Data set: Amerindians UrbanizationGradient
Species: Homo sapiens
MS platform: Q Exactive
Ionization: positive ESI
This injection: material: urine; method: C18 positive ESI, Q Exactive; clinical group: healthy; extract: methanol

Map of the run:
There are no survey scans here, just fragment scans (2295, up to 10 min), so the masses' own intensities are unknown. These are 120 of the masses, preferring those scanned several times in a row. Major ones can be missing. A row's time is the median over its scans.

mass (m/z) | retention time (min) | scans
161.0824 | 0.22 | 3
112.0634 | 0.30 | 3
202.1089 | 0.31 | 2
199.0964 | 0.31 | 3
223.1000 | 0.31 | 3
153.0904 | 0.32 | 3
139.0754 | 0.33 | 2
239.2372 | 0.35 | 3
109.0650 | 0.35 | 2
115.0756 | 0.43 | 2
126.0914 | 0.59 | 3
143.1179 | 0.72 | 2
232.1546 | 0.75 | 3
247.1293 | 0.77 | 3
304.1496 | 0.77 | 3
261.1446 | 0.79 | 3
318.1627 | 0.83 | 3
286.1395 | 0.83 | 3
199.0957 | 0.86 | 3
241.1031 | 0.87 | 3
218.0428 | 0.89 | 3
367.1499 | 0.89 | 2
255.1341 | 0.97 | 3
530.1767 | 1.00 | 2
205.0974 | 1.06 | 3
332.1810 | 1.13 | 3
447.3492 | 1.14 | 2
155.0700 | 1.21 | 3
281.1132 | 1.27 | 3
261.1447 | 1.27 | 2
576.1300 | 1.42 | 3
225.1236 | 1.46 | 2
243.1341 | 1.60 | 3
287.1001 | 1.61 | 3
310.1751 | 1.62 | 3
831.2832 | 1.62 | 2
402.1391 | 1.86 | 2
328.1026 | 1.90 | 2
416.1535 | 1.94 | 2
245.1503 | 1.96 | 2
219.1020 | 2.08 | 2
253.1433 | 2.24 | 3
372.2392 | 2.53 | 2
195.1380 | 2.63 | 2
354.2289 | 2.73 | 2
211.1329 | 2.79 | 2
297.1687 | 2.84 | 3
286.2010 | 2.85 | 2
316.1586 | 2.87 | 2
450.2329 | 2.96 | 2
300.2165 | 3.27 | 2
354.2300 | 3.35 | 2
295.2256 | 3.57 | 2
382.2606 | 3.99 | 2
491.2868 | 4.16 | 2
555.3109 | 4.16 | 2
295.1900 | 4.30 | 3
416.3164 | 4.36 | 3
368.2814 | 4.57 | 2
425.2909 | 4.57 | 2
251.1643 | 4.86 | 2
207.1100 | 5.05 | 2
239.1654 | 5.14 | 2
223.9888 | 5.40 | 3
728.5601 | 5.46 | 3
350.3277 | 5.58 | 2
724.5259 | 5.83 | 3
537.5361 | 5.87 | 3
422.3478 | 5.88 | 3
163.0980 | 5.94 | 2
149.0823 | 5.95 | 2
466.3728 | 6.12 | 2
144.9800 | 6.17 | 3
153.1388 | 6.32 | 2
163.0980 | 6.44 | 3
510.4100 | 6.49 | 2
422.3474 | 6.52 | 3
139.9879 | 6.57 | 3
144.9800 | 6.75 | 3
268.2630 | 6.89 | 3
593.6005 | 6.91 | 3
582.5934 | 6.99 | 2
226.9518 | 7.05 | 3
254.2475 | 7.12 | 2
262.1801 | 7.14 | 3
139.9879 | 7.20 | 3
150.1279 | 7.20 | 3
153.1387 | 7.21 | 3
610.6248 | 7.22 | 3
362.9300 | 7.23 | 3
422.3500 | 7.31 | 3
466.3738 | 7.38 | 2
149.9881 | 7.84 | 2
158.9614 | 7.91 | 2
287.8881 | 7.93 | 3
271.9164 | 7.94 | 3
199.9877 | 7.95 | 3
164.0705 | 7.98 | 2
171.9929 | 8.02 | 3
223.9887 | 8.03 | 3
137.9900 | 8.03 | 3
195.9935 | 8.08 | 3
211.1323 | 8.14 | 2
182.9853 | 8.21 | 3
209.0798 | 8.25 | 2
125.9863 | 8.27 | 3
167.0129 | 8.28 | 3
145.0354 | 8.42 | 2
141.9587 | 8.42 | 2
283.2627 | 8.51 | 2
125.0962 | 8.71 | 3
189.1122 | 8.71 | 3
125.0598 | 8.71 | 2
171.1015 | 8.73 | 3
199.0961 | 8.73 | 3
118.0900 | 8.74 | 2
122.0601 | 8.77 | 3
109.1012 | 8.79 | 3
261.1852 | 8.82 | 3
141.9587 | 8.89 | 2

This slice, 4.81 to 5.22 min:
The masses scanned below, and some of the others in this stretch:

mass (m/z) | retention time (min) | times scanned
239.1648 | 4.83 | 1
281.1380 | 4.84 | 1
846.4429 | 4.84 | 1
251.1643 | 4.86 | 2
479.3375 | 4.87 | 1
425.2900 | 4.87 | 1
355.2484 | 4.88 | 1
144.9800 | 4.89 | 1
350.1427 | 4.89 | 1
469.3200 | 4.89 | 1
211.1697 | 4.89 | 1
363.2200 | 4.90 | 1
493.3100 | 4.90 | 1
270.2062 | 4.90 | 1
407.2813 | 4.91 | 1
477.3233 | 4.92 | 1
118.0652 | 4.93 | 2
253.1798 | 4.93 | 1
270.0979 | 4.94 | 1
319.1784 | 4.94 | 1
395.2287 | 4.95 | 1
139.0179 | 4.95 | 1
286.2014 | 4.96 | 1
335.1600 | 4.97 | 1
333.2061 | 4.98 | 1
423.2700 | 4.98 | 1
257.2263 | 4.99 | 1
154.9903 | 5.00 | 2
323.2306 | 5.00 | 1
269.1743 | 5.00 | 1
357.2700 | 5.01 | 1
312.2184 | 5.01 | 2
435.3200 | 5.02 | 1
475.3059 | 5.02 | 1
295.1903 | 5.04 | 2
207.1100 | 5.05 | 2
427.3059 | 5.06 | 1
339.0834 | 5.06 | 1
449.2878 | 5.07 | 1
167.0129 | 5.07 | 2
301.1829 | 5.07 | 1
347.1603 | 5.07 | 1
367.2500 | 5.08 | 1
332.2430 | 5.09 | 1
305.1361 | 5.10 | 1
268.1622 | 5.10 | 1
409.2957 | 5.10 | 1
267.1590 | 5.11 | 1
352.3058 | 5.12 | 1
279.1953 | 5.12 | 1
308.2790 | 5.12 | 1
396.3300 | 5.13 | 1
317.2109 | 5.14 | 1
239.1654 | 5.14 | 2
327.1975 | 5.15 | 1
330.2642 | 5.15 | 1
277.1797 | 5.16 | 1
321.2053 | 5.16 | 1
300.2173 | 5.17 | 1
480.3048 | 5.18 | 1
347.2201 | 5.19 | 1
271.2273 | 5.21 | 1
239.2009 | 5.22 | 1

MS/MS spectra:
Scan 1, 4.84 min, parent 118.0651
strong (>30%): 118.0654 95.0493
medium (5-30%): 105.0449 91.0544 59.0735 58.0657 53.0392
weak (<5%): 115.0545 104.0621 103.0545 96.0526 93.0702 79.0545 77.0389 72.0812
Ion formula C8H8N+; adduct and structure open.

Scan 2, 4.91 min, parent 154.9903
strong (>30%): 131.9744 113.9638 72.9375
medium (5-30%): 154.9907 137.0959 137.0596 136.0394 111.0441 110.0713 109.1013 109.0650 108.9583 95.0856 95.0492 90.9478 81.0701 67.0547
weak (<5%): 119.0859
Reads as inorganic or metal-containing ion. Confidence 0.80.

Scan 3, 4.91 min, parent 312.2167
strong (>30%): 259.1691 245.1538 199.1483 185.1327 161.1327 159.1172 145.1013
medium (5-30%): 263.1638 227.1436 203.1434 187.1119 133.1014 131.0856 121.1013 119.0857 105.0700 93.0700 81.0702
Ion C17H30NO4+, likely [M+NH4]+ of C17H26O4; structure open. Confidence 0.76.
Peak assignments:
  81.0702 = C6H9+
  93.0700 = C7H9+
  105.0700 = C8H9+
  119.0857 = C9H11+
  121.1013 = C9H13+
  131.0856 = C10H11+
  133.1014 = C10H13+
  145.1013 = C11H13+
  159.1172 = C12H15+
  161.1327 = C12H17+
  185.1327 = C14H17+
  199.1483 = C15H19+
  203.1434 = C14H19O+
  227.1436 = C16H19O+
  245.1538 = C16H21O2+
  259.1691 = C17H23O2+ loss of 2 H2O + NH3
  263.1638 = C16H23O3+

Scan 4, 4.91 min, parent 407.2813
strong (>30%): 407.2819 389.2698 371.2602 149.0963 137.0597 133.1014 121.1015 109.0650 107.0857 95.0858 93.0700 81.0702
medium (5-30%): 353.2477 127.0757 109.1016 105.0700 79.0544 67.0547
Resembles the [M+H]+ spectrum of 5-[5-(acetyloxymethyl)-1,2,4a-trimethyl-7-oxo-3,4,8,8a-tetrahydro-2H-naphthalen-1-yl]-3-methylpentanoic acid (CC(=O)OCC1=CC(=O)CC2C1(C)CCC(C)C2(C)CCC(C)CC(=O)O, m/z 379.2479); the precursor differs by +C2H4. Ion C24H39O5+, neutral C24H38O5. The link is tentative.
Peak assignments:
  67.0547 = C5H7+
  79.0544 = C6H7+
  81.0702 = C6H9+
  93.0700 = C7H9+
  95.0858 = C7H11+
  105.0700 = C8H9+
  107.0857 = C8H11+
  109.0650 = C7H9O+
  109.1016 = C8H13+
  121.1015 = C9H13+
  127.0757 = C7H11O2+
  133.1014 = C10H13+
  149.0963 = C10H13O+
  407.2819 = C24H39O5+ (precursor)

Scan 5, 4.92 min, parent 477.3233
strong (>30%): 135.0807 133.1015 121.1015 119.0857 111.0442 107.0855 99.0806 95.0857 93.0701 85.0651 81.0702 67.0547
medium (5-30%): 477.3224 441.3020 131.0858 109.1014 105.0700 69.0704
Ion formula C28H45O6+; adduct and structure open. Confidence 1.00. Likely class: Prenol lipids.
Peak assignments:
  67.0547 = C5H7+
  69.0704 = C5H9+
  81.0702 = C6H9+
  85.0651 = C5H9O+
  93.0701 = C7H9+
  95.0857 = C7H11+
  99.0806 = C6H11O+
  105.0700 = C8H9+
  107.0855 = C8H11+
  109.1014 = C8H13+
  111.0442 = C6H7O2+
  119.0857 = C9H11+
  121.1015 = C9H13+
  131.0858 = C10H11+
  133.1015 = C10H13+
  135.0807 = C9H11O+
  441.3020 = C28H41O4+ loss of 2 H2O
  477.3224 = C28H45O6+ (precursor)

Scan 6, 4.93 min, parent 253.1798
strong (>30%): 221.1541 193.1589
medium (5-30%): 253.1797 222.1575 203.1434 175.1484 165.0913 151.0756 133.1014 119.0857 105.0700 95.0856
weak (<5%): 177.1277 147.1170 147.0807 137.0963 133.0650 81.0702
Ion C15H25O3+, likely [M+H]+ of C15H24O3; structure open. Confidence 0.95.
Peak assignments:
  95.0856 = C7H11+
  105.0700 = C8H9+
  119.0857 = C9H11+
  133.1014 = C10H13+
  151.0756 = C9H11O2+
  165.0913 = C10H13O2+ loss of C5H12O
  175.1484 = C13H19+ loss of C2H6O3
  193.1589 = C13H21O+ loss of C2H4O2
  203.1434 = C14H19O+
  221.1541 = C14H21O2+ loss of CH4O
  253.1797 = C15H25O3+ (precursor)

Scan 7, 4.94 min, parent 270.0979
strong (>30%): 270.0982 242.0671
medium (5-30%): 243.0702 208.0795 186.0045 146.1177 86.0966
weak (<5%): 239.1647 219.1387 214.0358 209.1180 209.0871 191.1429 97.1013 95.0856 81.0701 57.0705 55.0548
Precursor loses C2H4 to 242.0671. Small ions: 86.0966 C5H12N+. Possible markers: 86.0966 (leucine or isoleucine immonium). Ranked ion formulas (unconfirmed): C12H16NO6+ 0.50.

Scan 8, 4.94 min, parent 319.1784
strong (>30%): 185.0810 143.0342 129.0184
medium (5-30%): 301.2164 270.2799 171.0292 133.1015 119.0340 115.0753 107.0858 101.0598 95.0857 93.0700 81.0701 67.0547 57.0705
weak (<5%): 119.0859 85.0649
Small ions: 133.1015 C10H13+, 107.0858 C8H11+, 101.0598 C5H9O2+, 95.0857 C7H11+, 93.0700 C7H9+, 81.0701 C6H9+, 67.0547 C5H7+, 57.0705 C4H9+.

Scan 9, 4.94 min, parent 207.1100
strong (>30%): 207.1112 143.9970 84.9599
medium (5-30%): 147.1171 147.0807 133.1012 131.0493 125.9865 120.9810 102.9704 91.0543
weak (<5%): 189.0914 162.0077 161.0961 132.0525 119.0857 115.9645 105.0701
No annotation.

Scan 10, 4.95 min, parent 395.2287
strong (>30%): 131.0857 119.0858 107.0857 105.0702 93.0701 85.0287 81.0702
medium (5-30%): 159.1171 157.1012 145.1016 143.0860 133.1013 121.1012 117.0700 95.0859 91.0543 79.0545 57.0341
Small ions: 159.1171 C12H15+, 157.1012 C12H13+, 145.1016 C11H13+, 143.0860 C11H11+, 133.1013 C10H13+, 131.0857 C10H11+, 121.1012 C9H13+, 119.0858 C9H11+, 117.0700 C9H9+, 107.0857 C8H11+, 105.0702 C8H9+, 95.0859 C7H11+, 93.0701 C7H9+, 91.0543 C7H7+, 85.0287 C4H5O2+, 81.0702 C6H9+, 79.0545 C6H7+, 57.0341 C3H5O+. Possible markers: 91.0543 (benzyl or tropylium).

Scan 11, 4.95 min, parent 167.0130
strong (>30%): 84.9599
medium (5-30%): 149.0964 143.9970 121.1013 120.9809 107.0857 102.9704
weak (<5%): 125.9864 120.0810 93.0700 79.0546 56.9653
Reads as inorganic or metal-containing ion. Confidence 0.80.

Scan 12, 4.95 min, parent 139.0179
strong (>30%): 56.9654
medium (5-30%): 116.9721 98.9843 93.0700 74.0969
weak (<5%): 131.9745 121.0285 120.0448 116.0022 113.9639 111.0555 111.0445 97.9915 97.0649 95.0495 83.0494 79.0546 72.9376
Likely calcium adduct ion: CaC4H7N2O+. Confidence 0.79.

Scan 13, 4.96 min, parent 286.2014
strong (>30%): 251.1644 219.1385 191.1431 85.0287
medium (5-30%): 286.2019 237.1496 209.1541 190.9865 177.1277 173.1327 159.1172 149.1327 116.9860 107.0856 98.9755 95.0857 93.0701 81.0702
Ion C15H28NO4+, likely [M+NH4]+ of C15H24O4; structure open. Confidence 0.99.
Peak assignments:
  81.0702 = C6H9+
  85.0287 = C4H5O2+
  93.0701 = C7H9+
  95.0857 = C7H11+
  107.0856 = C8H11+
  149.1327 = C11H17+
  159.1172 = C12H15+
  173.1327 = C13H17+
  177.1277 = C12H17O+
  191.1431 = C13H19O+
  209.1541 = C13H21O2+ loss of C2H7NO2
  219.1385 = C14H19O2+
  237.1496 = C14H21O3+
  251.1644 = C15H23O3+ loss of H2O + NH3
  286.2019 = C15H28NO4+ (precursor)
Ranked candidates for C15H24O4 [M+NH4]+:
  methyl 2-[(3R,5R)-5-heptyl-2-oxooxolan-3-yl]prop-2-enoate, C=C(C(=O)OC)C1CC(CCCCCCC)OC1=O (0.08)
  CCCCCCCC1OC(=O)C=C(C)C1C(=O)OC (0.03)
  none of these (0.89)

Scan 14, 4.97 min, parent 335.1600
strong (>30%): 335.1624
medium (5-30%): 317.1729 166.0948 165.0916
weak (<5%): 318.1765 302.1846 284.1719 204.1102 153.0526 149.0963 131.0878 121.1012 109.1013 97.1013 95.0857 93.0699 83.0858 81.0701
Ion formula probably C20H24NaO3+. Another ion of the same compound would help confirm this.

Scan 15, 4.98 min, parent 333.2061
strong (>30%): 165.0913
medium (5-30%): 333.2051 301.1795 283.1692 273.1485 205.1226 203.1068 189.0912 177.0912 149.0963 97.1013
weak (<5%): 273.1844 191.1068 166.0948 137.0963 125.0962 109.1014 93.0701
Ion C20H29O4+, likely [M+H]+ of C20H28O4; structure open. Confidence 0.95.
Peak assignments:
  97.1013 = C7H13+
  109.1014 = C8H13+
  125.0962 = C8H13O+
  149.0963 = C10H13O+
  165.0913 = C10H13O2+
  177.0912 = C11H13O2+
  189.0912 = C12H13O2+
  191.1068 = C12H15O2+
  203.1068 = C13H15O2+
  205.1226 = C13H17O2+
  273.1485 = C17H21O3+ loss of C3H8O
  273.1844 = C18H25O2+ loss of C2H4O2
  283.1692 = C19H23O2+
  301.1795 = C19H25O3+ loss of CH4O
  333.2051 = C20H29O4+ (precursor)

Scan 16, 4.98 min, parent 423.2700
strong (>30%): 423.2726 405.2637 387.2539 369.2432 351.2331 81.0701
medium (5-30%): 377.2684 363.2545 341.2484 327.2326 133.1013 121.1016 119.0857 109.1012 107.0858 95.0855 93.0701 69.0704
Small ions: 133.1013 C10H13+, 121.1016 C9H13+, 119.0857 C9H11+, 109.1012 C8H13+, 107.0858 C8H11+, 95.0855 C7H11+, 93.0701 C7H9+, 81.0701 C6H9+, 69.0704 C5H9+.

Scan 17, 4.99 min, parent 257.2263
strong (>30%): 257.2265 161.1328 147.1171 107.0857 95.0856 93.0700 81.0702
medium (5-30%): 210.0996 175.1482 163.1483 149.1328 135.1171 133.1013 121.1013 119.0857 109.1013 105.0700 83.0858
Ion formula C19H29+; adduct and structure open. Confidence 1.00. Likely class: Steroids and steroid derivatives.
Peak assignments:
  81.0702 = C6H9+
  83.0858 = C6H11+
  93.0700 = C7H9+
  95.0856 = C7H11+
  105.0700 = C8H9+
  107.0857 = C8H11+
  109.1013 = C8H13+
  119.0857 = C9H11+
  121.1013 = C9H13+
  133.1013 = C10H13+
  135.1171 = C10H15+
  147.1171 = C11H15+
  149.1328 = C11H17+
  161.1328 = C12H17+ loss of C7H12
  163.1483 = C12H19+ loss of C7H10
  175.1482 = C13H19+ loss of C6H10
  257.2265 = C19H29+ (precursor)
Ranked candidates:
  Androstane-3,17-diol, CC12CCC3C(CCC4CC(O)CCC43C)C1CCC2O as [M+H-2H2O]+ (0.08)
  CC12CCCC1C1CC=C3CC(O)CCC3(C)C1CC2 as [M+H-H2O]+ (0.08)
  CC12CCCC=C1CCC1C2CCC2(C)C(O)CCC12 as [M+H-H2O]+ (0.08)
  none of these (0.76)

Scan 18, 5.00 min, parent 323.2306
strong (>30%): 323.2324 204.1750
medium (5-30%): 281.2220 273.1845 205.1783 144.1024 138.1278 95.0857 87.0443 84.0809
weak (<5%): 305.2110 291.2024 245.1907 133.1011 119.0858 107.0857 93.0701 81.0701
Small ions: 144.1024 C7H14NO2+, 138.1278 C9H16N+, 95.0857 C7H11+, 87.0443 C4H7O2+, 84.0809 C5H10N+.

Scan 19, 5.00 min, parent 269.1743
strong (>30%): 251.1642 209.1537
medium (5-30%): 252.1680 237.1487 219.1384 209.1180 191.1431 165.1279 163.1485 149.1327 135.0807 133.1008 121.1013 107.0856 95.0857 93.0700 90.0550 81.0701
Appears at about the same time as scan 13, and the two masses fit one molecule, C15H24O4, as [M+NH4]+ there and [M+H]+ here. That would make the ion C15H25O4+.
Peak assignments:
  81.0701 = C6H9+
  93.0700 = C7H9+
  95.0857 = C7H11+
  107.0856 = C8H11+
  121.1013 = C9H13+
  133.1008 = C10H13+
  135.0807 = C9H11O+
  149.1327 = C11H17+
  163.1485 = C12H19+
  165.1279 = C11H17O+
  191.1431 = C13H19O+ loss of C2H6O3
  209.1180 = C12H17O3+ loss of C3H8O
  209.1537 = C13H21O2+ loss of C2H4O2
  219.1384 = C14H19O2+
  237.1487 = C14H21O3+ loss of CH4O
  251.1642 = C15H23O3+ loss of H2O

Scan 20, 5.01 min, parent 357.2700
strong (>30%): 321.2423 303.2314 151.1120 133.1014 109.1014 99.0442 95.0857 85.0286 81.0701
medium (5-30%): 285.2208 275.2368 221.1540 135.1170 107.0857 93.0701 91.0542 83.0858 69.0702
Small ions: 151.1120 C10H15O+, 135.1170 C10H15+, 133.1014 C10H13+, 109.1014 C8H13+, 107.0857 C8H11+, 99.0442 C5H7O2+, 95.0857 C7H11+, 93.0701 C7H9+, 91.0542 C7H7+, 85.0286 C4H5O2+, 83.0858 C6H11+, 81.0701 C6H9+, 69.0702 C5H9+. Possible markers: 91.0542 (benzyl or tropylium).

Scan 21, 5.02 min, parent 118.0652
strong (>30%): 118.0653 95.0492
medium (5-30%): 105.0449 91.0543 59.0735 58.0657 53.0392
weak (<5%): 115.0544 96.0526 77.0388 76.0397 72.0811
Ion formula C8H8N+; adduct and structure open.

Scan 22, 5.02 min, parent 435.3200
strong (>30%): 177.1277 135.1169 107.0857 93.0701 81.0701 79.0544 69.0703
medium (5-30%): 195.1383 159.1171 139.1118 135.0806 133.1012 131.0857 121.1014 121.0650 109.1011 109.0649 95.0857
Small ions: 159.1171 C12H15+, 135.1169 C10H15+, 135.0806 C9H11O+, 133.1012 C10H13+, 131.0857 C10H11+, 121.1014 C9H13+, 121.0650 C8H9O+, 109.1011 C8H13+, 109.0649 C7H9O+, 107.0857 C8H11+, 95.0857 C7H11+, 93.0701 C7H9+, 81.0701 C6H9+, 79.0544 C6H7+, 69.0703 C5H9+. Ranked ion formulas (unconfirmed): C25H43N2O4+ 0.22.

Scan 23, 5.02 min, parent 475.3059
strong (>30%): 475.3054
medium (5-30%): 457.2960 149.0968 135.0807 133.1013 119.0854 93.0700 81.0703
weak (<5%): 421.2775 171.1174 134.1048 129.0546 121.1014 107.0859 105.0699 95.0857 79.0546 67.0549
Ion formula C28H43O6+; adduct and structure open. Confidence 1.00.
Peak assignments:
  67.0549 = C5H7+
  79.0546 = C6H7+
  81.0703 = C6H9+
  93.0700 = C7H9+
  95.0857 = C7H11+
  105.0699 = C8H9+
  107.0859 = C8H11+
  119.0854 = C9H11+
  121.1014 = C9H13+
  129.0546 = C6H9O3+
  133.1013 = C10H13+
  135.0807 = C9H11O+
  149.0968 = C10H13O+
  171.1174 = C13H15+
  457.2960 = C28H41O5+ loss of H2O
  475.3054 = C28H43O6+ (precursor)

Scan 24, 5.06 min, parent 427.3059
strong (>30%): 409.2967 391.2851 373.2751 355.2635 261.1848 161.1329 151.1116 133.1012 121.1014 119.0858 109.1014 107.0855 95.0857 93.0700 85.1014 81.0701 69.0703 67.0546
Ion formula probably C24H43O6+. Another ion of the same compound would help confirm this. Confidence 0.79.
Peak assignments:
  67.0546 = C5H7+
  69.0703 = C5H9+
  81.0701 = C6H9+
  85.1014 = C6H13+
  93.0700 = C7H9+
  95.0857 = C7H11+
  107.0855 = C8H11+
  109.1014 = C8H13+
  119.0858 = C9H11+
  121.1014 = C9H13+
  133.1012 = C10H13+
  151.1116 = C10H15O+
  161.1329 = C12H17+
  355.2635 = C24H35O2+
  373.2751 = C24H37O3+ loss of 3 H2O
  391.2851 = C24H39O4+ loss of 2 H2O
  409.2967 = C24H41O5+ loss of H2O

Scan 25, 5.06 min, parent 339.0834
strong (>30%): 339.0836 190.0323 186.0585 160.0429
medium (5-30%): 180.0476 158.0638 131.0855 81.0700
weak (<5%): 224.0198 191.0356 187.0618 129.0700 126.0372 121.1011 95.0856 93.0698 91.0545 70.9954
Formula C15H18N2O3S2, ion [M+H]+. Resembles Pyochelin Methyl Ester (C(=O)(OC)C1CSC(C2CSC(c3ccccc3O)=N2)N1C) but not peak for peak; possibly an isomer. Compound class: Organic acids and derivatives / Carboxylic acids and derivatives.
Peak assignments:
  70.9954 = C3H3S+
  81.0700 = C6H9+
  126.0372 = C6H8NS+
  158.0638 = C7H12NOS+
  160.0429 = C6H10NO2S+
  180.0476 = C9H10NOS+
  186.0585 = C8H12NO2S+
  190.0323 = C10H8NOS+
  339.0836 = C15H19N2O3S2+ (precursor)

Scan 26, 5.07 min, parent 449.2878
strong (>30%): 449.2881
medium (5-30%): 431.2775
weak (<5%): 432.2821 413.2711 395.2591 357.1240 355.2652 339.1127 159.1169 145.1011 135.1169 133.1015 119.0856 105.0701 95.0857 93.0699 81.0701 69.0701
Ion formula probably C26H41O6+. This scan alone may not settle the call.

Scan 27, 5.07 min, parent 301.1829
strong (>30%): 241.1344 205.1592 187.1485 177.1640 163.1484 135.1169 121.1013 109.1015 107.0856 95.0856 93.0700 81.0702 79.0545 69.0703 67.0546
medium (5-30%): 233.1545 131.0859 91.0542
Ranked ion formulas (unconfirmed): C16H29O3S+ 0.83. Assuming C16H29O3S+: peaks explained: 233.1545 C15H21O2+, 205.1592 C14H21O+, 187.1485 C14H19+, 177.1640 C13H21+, 163.1484 C12H19+, 135.1169 C10H15+, 131.0859 C10H11+, 121.1013 C9H13+, 109.1015 C8H13+, 107.0856 C8H11+, 95.0856 C7H11+, 93.0700 C7H9+, 91.0542 C7H7+, 81.0702 C6H9+, 79.0545 C6H7+, 69.0703 C5H9+, 67.0546 C5H7+.

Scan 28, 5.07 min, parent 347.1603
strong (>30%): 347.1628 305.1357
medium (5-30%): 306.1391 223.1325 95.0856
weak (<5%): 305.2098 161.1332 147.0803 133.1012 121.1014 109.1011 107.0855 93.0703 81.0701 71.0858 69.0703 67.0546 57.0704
Small ions: 95.0856 C7H11+, 81.0701 C6H9+.

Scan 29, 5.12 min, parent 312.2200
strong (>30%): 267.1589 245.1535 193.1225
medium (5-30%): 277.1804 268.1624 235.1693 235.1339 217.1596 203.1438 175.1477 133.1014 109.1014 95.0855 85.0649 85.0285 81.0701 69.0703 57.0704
Small ions: 133.1014 C10H13+, 109.1014 C8H13+, 95.0855 C7H11+, 85.0649 C5H9O+, 85.0285 C4H5O2+, 81.0701 C6H9+, 69.0703 C5H9+, 57.0704 C4H9+.

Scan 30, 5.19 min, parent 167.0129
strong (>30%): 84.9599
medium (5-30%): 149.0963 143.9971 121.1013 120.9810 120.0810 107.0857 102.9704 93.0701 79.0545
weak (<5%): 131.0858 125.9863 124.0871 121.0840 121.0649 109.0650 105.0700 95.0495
Likely calcium adduct ion: CaC5H7N2O2+. This scan alone may not settle the call. Confidence 0.87.

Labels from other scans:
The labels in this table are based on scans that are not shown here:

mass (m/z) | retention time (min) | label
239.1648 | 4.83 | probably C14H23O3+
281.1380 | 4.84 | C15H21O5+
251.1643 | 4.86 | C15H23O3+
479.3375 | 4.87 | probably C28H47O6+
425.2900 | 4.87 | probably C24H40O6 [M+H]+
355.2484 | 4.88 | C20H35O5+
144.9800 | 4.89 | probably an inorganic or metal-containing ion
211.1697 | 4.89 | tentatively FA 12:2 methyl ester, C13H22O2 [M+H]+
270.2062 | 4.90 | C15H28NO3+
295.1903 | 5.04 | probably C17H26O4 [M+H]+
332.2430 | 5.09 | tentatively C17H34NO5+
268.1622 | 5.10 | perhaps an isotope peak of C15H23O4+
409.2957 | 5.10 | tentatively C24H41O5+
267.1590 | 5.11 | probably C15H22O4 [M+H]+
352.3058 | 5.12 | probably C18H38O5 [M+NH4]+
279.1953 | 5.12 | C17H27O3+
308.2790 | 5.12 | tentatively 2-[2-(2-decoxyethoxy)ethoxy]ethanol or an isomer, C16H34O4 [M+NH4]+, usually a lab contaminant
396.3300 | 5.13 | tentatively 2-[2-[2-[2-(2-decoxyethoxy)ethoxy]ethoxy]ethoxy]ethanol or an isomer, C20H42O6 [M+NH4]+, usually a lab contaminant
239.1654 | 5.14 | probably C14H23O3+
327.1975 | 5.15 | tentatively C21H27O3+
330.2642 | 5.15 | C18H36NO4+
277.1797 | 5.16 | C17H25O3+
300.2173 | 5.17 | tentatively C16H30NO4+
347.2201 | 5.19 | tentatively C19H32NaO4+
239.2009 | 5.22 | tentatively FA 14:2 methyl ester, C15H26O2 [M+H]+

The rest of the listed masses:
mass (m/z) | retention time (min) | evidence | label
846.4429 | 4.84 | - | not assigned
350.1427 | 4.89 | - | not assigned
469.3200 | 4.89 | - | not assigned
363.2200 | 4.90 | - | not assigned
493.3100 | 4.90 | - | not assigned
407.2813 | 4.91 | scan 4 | probably C24H38O5 [M+H]+
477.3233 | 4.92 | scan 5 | C28H45O6+
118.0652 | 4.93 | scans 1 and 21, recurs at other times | probably C8H8N+ (perhaps background, or a peak's tail)
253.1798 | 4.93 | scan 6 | probably C15H24O3 [M+H]+
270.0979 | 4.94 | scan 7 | not assigned
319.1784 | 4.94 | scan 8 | not assigned
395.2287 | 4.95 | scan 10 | not assigned
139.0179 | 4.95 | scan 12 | probably a calcium adduct ion
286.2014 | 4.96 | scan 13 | probably C15H24O4 [M+NH4]+
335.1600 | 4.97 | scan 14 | tentatively C20H24NaO3+
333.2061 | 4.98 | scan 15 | probably C20H28O4 [M+H]+
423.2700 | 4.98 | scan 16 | not assigned
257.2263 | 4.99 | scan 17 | C19H29+
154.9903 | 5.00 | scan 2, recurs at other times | probably an inorganic or metal-containing ion (perhaps background, or a peak's tail)
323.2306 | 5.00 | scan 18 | not assigned
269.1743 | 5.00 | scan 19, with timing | probably [M+H]+ of the molecule that gives 286.2014 (C15H24O4)
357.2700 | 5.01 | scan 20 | not assigned
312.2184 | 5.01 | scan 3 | probably C17H26O4 [M+NH4]+
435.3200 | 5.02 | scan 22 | not assigned
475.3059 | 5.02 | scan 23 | C28H43O6+
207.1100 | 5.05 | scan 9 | not assigned
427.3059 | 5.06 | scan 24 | tentatively C24H43O6+
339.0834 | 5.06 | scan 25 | tentatively Pyochelin Methyl Ester or an isomer, C15H18N2O3S2 [M+H]+
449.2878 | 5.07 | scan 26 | tentatively C26H41O6+
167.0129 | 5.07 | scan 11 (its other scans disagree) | probably an inorganic or metal-containing ion
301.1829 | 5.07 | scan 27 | not assigned
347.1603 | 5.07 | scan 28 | not assigned
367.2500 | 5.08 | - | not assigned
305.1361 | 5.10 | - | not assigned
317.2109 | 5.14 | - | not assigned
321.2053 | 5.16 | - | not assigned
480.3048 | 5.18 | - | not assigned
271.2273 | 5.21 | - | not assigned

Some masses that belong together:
- At 4.96 min, 2 masses probably come from one molecule, C15H24O4: 286.2014 [M+NH4]+ and 269.1743 [M+H]+.